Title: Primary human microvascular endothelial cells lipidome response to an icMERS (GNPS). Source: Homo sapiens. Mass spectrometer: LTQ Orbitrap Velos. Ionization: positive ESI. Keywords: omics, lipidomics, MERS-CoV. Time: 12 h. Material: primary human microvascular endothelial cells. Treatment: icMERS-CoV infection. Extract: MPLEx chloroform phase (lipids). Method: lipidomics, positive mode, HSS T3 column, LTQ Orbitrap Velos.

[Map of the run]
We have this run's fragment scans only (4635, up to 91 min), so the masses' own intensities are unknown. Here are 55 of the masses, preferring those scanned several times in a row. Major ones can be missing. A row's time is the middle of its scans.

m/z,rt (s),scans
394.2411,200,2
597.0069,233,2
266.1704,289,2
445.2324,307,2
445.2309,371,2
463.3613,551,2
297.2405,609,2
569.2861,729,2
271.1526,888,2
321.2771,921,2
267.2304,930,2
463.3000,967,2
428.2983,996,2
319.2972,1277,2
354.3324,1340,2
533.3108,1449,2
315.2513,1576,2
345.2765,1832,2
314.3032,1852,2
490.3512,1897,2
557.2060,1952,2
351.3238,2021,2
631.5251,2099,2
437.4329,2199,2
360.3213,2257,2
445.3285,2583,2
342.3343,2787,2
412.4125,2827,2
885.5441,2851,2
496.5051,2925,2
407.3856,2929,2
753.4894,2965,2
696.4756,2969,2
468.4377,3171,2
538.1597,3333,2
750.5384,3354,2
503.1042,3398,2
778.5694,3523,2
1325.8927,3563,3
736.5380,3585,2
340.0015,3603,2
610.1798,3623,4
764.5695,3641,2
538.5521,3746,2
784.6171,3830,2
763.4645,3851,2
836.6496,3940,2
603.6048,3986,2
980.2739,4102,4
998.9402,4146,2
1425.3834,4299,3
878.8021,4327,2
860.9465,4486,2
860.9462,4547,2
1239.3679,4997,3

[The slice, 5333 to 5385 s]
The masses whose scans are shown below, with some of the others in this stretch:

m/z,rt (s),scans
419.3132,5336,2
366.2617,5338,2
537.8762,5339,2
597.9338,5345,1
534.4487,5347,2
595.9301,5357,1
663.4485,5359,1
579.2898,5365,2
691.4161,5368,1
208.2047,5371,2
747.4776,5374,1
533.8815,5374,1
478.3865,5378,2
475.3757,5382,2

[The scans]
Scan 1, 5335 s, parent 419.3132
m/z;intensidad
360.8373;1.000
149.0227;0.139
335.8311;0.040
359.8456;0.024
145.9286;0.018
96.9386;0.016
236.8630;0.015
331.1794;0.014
C26H43O4+; most likely C26H42O4 as [M+H]+. No structure assigned. Much of the strong signal is not assigned to this ion.

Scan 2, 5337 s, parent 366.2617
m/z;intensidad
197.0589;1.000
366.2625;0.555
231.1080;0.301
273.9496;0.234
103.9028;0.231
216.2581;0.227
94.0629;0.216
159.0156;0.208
Tentative composition C21H36NO4+.

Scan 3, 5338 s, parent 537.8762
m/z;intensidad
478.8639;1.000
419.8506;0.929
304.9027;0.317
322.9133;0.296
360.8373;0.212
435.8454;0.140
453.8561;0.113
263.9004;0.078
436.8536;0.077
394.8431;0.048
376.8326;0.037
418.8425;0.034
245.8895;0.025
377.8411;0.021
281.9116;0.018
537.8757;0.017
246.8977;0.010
Likely inorganic or metal-containing ion. (p = 0.80)

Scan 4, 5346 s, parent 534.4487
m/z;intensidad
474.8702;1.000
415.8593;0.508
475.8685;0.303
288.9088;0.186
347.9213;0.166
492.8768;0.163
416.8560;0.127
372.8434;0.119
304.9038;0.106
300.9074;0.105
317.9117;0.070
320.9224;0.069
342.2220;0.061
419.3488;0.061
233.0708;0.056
Tentative composition C33H60NO4+. This scan alone may not settle the call.

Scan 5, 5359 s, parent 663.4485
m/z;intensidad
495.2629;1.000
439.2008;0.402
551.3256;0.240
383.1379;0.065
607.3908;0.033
[M+H]+ of Tris(2,4-di-tert-butylphenyl)phosphate (C42H63O4P); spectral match. CC(C)(C)c1ccc(OP(=O)(Oc2ccc(C(C)(C)C)cc2C(C)(C)C)Oc2ccc(C(C)(C)C)cc2C(C)(C)C)c(C(C)(C)C)c1.
Fragment ions: 551.3256: C34H48O4P+; 495.2629: C30H40O4P+; 439.2008: C26H32O4P+; 383.1379: C22H24O4P+

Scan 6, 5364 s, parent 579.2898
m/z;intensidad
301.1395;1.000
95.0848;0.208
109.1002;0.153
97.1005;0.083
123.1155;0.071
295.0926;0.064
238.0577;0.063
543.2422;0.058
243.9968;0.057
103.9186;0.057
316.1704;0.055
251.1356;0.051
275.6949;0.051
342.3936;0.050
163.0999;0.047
Tentative composition C32H44NaO8+. (p = 0.59).
Fragment ions: 301.1395: C16H22NaO4+; 295.0926: C16H16NaO4+; 123.1155: C9H15+; 109.1002: C8H13+; 97.1005: C7H13+; 95.0848: C7H11+

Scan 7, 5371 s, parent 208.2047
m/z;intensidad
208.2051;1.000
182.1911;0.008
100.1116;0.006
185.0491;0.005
Tentative composition C14H26N+.

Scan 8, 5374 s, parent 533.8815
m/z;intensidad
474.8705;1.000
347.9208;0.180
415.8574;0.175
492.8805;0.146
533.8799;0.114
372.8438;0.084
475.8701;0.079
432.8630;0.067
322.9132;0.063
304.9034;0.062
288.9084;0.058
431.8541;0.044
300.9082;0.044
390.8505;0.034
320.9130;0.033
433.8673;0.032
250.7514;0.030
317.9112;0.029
Likely inorganic or metal-containing ion. (p = 0.80)

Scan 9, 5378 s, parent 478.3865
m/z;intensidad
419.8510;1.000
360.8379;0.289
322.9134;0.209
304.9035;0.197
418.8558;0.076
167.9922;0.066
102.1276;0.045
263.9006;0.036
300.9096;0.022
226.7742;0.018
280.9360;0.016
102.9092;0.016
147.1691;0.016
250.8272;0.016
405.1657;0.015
Tentative composition C29H52NO4+. This scan alone may not settle the call. Much of the strong signal is not assigned to this ion.

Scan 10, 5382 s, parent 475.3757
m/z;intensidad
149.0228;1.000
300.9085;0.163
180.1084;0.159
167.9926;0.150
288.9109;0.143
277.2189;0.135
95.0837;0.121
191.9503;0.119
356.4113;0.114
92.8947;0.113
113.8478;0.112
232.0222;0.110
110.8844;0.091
Tentative composition C30H51O4+.

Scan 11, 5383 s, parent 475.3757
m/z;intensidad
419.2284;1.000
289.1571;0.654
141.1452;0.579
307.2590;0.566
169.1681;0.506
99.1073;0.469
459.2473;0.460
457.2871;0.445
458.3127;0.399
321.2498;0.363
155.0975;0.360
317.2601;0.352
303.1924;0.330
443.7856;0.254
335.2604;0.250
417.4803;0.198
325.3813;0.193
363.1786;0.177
Tentative composition C30H51O4+. This scan alone may not settle the call. Much of the strong signal is not assigned to this ion.

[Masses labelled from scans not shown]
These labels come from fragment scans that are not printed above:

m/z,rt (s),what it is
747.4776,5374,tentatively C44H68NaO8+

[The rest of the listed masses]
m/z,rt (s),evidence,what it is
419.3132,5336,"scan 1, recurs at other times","probably C26H42O4 [M+H]+ (the spectrum may be mixed) (perhaps background, or a peak's tail)"
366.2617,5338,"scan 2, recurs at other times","tentatively C21H36NO4+ (perhaps background, or a peak's tail)"
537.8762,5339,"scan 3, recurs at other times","probably an inorganic or metal-containing ion (perhaps background, or a peak's tail)"
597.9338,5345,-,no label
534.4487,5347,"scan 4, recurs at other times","tentatively C33H60NO4+ (perhaps background, or a peak's tail)"
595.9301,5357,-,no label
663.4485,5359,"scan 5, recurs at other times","putatively Tris(2,4-di-tert-butylphenyl)phosphate, C42H63O4P [M+H]+, usually a lab contaminant (perhaps background, or a peak's tail)"
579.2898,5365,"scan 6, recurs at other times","tentatively C32H44NaO8+ (perhaps background, or a peak's tail)"
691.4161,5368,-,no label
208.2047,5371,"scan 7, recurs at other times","tentatively C14H26N+ (perhaps background, or a peak's tail)"
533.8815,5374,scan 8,probably an inorganic or metal-containing ion
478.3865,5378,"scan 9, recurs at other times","tentatively C29H52NO4+ (the spectrum may be mixed) (perhaps background, or a peak's tail)"
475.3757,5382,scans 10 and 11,tentatively C30H51O4+